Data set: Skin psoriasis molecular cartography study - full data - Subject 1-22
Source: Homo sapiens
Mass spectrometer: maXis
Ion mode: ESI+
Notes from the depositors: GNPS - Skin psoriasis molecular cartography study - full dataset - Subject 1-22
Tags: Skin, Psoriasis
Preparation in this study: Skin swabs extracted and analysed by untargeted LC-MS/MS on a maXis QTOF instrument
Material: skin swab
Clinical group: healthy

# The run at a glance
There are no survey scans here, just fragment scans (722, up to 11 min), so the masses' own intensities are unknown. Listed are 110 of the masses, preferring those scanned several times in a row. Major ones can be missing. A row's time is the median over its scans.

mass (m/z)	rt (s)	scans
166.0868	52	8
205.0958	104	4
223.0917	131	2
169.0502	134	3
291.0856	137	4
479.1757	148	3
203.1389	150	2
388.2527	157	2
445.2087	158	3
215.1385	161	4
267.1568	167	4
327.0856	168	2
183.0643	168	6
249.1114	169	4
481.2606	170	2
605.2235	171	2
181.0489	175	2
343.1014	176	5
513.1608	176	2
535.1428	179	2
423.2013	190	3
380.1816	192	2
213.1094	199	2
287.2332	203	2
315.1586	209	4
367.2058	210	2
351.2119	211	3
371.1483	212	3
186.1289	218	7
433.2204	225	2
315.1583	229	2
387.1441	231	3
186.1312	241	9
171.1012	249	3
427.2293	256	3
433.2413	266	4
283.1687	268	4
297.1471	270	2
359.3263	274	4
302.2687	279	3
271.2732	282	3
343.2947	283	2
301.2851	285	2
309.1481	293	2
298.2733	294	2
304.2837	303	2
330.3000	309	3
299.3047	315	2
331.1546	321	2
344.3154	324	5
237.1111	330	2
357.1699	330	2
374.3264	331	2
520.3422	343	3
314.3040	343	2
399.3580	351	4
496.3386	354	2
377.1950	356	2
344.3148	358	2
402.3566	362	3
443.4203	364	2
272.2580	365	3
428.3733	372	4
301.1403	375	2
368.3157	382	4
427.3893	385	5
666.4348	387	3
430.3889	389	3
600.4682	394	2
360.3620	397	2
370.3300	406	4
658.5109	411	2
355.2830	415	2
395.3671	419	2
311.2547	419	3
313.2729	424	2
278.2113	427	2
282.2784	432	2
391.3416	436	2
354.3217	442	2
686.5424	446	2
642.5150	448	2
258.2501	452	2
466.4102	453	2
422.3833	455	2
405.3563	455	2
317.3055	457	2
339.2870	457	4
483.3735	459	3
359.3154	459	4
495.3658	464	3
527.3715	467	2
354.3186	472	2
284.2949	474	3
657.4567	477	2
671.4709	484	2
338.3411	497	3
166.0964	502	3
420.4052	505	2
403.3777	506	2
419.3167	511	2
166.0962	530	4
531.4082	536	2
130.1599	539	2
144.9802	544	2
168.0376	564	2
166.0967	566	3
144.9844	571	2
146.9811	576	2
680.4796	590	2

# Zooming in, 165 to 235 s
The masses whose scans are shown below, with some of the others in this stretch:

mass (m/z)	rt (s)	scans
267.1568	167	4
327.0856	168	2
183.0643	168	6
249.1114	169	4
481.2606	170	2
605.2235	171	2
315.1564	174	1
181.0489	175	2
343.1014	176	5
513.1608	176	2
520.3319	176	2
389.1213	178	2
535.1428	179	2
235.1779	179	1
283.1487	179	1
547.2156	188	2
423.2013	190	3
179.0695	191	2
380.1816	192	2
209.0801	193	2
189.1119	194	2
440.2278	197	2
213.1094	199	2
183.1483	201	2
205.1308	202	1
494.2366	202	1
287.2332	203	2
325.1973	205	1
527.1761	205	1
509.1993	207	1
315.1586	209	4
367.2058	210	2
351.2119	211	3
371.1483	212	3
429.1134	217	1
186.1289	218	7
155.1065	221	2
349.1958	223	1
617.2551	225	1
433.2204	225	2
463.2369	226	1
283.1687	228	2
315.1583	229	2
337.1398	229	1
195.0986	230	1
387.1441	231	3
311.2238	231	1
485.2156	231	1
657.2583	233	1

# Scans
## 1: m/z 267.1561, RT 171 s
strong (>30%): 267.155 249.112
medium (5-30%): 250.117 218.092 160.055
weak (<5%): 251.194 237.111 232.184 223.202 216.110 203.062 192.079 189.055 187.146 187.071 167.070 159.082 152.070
The ion is C13H24NaO4+.

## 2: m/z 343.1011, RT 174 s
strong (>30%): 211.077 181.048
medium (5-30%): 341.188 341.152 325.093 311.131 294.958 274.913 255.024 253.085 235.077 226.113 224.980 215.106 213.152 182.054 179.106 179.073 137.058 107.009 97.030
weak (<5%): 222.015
Tentative composition C15H19O9+. This scan alone may not settle the call. (p = 0.79).
Peak formulas, by exact mass: m/z 137.058 C8H9O2+; m/z 179.106 C11H15O2+; m/z 181.048 C9H9O4+; m/z 325.093 C15H17O8+ loss of H2O

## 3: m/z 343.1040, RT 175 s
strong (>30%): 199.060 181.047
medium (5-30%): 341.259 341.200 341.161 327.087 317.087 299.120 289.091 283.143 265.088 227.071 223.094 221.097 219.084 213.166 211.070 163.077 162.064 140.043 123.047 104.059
Tentative composition C15H19O9+. This scan alone may not settle the call. Some main peaks are unassigned, so the spectrum may be mixed.

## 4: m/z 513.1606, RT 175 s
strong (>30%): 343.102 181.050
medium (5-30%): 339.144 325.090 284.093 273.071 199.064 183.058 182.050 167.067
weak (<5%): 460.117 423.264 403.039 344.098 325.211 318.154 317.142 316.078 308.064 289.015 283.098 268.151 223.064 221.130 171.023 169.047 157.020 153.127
Likely formula C23H28O13 ([M+H]+, ion C23H29O13+). (p = 0.85). Class: Tannins.
Peak formulas, by exact mass: m/z 181.050 C9H9O4+; m/z 325.090 C15H17O8+; m/z 339.144 C17H23O7+; m/z 343.102 C15H19O9+
Possible structures for C23H28O13 [M+H]+ (probability): 20% COc1cc(O)cc(OC)c1OC1OC(COC(=O)c2c(OC)cc(O)cc2OC)C(O)C(O)C1O; 12% COc1cc(C(=O)OCC2OC(Oc3cc(O)c(OC)c(OC)c3)C(O)C(O)C2O)cc(OC)c1O; 4% COc1cc(C(=O)OCC2OC(Oc3c(OC)cc(O)cc3OC)C(O)C(O)C2O)cc(OC)c1O; 64% other

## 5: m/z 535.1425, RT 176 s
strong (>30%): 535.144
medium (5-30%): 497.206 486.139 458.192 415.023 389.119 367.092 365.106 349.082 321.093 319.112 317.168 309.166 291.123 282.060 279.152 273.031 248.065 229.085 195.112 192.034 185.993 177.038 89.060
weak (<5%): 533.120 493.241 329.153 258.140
Comes out with scan 4, and together they fit one molecule, C23H28O13, as [M+H]+ there and [M+Na]+ here. The ion is then C23H28NaO13+.

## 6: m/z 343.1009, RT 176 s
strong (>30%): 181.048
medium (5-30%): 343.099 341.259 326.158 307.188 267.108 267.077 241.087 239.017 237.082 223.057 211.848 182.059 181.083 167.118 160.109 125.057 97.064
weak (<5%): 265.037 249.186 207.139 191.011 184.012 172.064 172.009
The ion is C15H19O9+. This scan alone may not settle the call.

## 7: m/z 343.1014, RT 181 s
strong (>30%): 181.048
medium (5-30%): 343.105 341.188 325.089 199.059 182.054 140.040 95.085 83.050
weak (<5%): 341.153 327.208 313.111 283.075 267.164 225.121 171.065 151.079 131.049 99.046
Likely formula C15H18O9 ([M+H]+, ion C15H19O9+). (p = 0.70).
Peak formulas, by exact mass: m/z 83.050 C5H7O+; m/z 95.085 C7H11+; m/z 181.048 C9H9O4+; m/z 199.059 C9H11O5+; m/z 343.105 C15H19O9+ precursor

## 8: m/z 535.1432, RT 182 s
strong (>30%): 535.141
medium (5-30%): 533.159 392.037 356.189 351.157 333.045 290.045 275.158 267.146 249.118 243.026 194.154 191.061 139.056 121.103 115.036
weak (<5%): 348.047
Comes out with scan 4, and the two masses fit one molecule, C23H28O13, as [M+H]+ there and [M+Na]+ here. So this ion is probably C23H28NaO13+.

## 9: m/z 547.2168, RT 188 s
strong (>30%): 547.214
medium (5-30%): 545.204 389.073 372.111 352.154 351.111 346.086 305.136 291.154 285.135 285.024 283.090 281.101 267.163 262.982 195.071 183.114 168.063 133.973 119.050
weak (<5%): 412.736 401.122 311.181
Tentative composition C26H36NaO11+. This ion alone may not settle the call. (p = 0.68).
Peak formulas, by exact mass: m/z 285.135 C14H21O6+; m/z 291.154 C15H24NaO4+; m/z 305.136 C15H22NaO5+; m/z 401.122 C19H22NaO8+; m/z 547.214 C26H36NaO11+ precursor

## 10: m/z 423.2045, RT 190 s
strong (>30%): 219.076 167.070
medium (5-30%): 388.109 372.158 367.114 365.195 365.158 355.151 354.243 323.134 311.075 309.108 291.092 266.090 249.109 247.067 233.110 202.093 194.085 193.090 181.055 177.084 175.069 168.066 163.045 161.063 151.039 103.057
Tentative composition C22H31O8+. This scan alone may not settle the call. Some main peaks are unassigned, so the spectrum may be mixed.

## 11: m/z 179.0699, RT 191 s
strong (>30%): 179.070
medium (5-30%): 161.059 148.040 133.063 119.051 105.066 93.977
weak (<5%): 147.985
Likely formula C10H10O3 ([M+H]+, ion C10H11O3+).

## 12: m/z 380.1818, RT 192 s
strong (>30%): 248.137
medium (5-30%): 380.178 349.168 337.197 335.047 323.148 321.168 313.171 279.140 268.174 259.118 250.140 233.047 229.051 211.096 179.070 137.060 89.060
Likely formula C18H25N3O6 ([M+H]+, ion C18H26N3O6+). This scan alone may not settle the call. (p = 0.84).
Peak formulas, by exact mass: m/z 89.060 C4H9O2+; m/z 137.060 C8H9O2+; m/z 179.070 C10H11O3+; m/z 211.096 C11H15O4+; m/z 259.118 C12H19O6+; m/z 323.148 C17H23O6+ loss of CH3N3; m/z 380.178 C18H26N3O6+ precursor
Possible structures for C18H25N3O6 [M+H]+ (probability): 35% CCCCCC(=O)Cc1cnc2ccn(C3OC(CO)C(O)C3O)c(=O)n12; 65% other

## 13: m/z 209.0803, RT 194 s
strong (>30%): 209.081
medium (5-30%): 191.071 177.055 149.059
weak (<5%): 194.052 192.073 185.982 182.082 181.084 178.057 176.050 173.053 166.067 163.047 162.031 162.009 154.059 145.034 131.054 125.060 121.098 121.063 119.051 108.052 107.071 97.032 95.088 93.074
Likely formula C11H12O4 ([M+H]+, ion C11H13O4+). This scan alone may not settle the call. (p = 0.91).
Peak formulas, by exact mass: m/z 125.060 C7H9O2+ loss of C4H4O2; m/z 149.059 C9H9O2+ loss of C2H4O2; m/z 177.055 C10H9O3+ loss of CH4O; m/z 191.071 C11H11O3+ loss of H2O; m/z 209.081 C11H13O4+ precursor
Possible structures for C11H12O4 [M+H]+ (probability): 13% Sinapaldehyde, COc1cc(C=CC=O)cc(OC)c1O; 87% other

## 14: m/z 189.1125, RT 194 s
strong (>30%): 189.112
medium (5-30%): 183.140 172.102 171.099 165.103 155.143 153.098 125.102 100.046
Tentative composition C9H17O4+.

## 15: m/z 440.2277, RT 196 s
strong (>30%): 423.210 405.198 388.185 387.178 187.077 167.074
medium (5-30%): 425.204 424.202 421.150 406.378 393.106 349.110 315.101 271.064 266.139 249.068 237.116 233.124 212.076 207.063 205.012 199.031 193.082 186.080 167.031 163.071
Tentative composition C22H34NO8+.

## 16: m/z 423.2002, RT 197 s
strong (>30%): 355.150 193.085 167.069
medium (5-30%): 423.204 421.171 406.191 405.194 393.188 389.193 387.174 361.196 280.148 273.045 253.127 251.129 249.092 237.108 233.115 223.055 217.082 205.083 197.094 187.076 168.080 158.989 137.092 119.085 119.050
Likely formula C22H30O8 ([M+H]+, ion C22H31O8+). (p = 0.82).
Peak formulas, by exact mass: m/z 119.085 C9H11+; m/z 167.069 C9H11O3+; m/z 187.076 C12H11O2+; m/z 193.085 C11H13O3+; m/z 233.115 C14H17O3+; m/z 251.129 C14H19O4+; m/z 253.127 C10H21O7+; m/z 393.188 C21H29O7+ loss of CH2O; m/z 423.204 C22H31O8+ precursor
Possible structures for C22H30O8 [M+H]+ (probability): 37% 5,5'-Dimethoxysecoisolariciresinol, COc1cc(CC(CO)C(CO)Cc2cc(OC)c(O)c(OC)c2)cc(OC)c1O; 63% other

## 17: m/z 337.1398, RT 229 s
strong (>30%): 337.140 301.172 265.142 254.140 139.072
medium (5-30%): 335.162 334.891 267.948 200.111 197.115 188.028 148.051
The ion is C19H22NaO4+. This ion alone may not settle the call.

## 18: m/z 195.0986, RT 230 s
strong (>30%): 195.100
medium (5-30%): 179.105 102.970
Tentative composition C9H16NaO3+. This scan alone may not settle the call.

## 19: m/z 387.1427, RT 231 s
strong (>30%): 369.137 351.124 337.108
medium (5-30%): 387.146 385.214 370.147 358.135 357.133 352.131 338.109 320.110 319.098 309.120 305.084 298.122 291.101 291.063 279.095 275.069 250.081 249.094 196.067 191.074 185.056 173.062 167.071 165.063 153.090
Likely formula C21H22O7 ([M+H]+, ion C21H23O7+).

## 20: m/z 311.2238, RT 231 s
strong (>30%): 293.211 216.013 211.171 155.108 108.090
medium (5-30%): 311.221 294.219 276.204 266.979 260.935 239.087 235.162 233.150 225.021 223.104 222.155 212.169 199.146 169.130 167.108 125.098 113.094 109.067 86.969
The ion is C18H31O4+. This scan alone may not settle the call. Some main peaks are unassigned, so the spectrum may be mixed.

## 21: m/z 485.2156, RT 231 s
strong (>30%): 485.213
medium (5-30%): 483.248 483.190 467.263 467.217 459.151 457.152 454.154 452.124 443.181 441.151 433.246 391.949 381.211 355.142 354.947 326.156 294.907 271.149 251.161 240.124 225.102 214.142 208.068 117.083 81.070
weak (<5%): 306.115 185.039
Tentative composition C25H34NaO8+. This ion alone may not settle the call. Some main peaks are unassigned, so the spectrum may be mixed.

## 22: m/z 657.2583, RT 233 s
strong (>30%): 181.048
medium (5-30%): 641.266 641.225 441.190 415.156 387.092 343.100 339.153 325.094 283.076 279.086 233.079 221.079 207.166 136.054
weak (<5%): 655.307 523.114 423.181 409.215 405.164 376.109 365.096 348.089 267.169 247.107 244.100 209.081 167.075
Tentative composition C34H41O13+. This scan alone may not settle the call. (p = 0.77).
Peak formulas, by exact mass: m/z 181.048 C9H9O4+; m/z 209.081 C11H13O4+; m/z 221.079 C12H13O4+; m/z 279.086 C14H15O6+; m/z 283.076 C20H11O2+; m/z 343.100 C15H19O9+; m/z 387.092 C16H19O11+; m/z 409.215 C29H29O2+; m/z 423.181 C25H27O6+; m/z 441.190 C25H29O7+; m/z 641.225 C33H37O13+ loss of CH4

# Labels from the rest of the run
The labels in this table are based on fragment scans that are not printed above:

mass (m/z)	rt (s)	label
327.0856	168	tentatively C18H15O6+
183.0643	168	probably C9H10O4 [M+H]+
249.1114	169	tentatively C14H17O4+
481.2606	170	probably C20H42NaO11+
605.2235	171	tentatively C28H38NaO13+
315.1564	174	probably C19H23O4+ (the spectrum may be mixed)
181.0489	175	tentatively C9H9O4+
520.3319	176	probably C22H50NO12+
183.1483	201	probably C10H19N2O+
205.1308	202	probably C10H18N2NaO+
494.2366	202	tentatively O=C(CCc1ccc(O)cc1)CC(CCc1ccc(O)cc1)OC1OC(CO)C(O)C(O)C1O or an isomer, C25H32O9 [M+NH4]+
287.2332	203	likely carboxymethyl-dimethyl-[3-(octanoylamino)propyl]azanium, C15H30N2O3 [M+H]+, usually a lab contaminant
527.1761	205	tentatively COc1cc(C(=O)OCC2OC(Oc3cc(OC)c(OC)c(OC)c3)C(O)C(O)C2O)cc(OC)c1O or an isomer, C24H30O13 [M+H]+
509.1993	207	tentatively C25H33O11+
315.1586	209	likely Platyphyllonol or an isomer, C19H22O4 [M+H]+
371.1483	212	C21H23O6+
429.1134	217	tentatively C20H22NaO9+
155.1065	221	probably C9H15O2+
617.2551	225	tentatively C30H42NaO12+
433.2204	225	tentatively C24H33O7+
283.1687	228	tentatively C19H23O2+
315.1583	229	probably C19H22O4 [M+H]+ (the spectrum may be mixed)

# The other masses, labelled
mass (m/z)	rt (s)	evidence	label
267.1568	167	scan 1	probably C13H24NaO4+
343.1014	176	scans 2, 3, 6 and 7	probably C15H18O9 [M+H]+
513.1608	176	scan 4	probably C23H28O13 [M+H]+
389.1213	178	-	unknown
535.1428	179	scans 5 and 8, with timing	probably [M+Na]+ of the molecule that gives 513.1608 (C23H28O13)
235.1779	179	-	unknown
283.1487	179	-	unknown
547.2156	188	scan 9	tentatively C26H36NaO11+
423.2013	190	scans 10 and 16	probably C22H30O8 [M+H]+
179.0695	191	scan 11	probably C10H10O3 [M+H]+
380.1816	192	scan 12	probably C18H25N3O6 [M+H]+
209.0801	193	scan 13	probably C11H12O4 [M+H]+
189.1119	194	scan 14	tentatively C9H17O4+
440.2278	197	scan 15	tentatively C22H34NO8+
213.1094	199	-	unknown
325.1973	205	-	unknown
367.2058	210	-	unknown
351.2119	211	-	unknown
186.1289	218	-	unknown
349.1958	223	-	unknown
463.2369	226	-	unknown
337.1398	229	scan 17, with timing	probably [M+Na]+ of the molecule that gives 315.1583 (C19H22O4)
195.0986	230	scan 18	tentatively C9H16NaO3+
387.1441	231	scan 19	probably C21H22O7 [M+H]+
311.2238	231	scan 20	probably C18H31O4+ (the spectrum may be mixed)
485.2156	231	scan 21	tentatively C25H34NaO8+ (the spectrum may be mixed)
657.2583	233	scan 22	tentatively C34H41O13+

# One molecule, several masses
- At 176 s, 2 masses probably come from one molecule, C23H28O13: 513.1608 [M+H]+ and 535.1428 [M+Na]+.
- At 229 s, 2 masses probably come from one molecule, C19H22O4: 315.1583 [M+H]+ and 337.1398 [M+Na]+.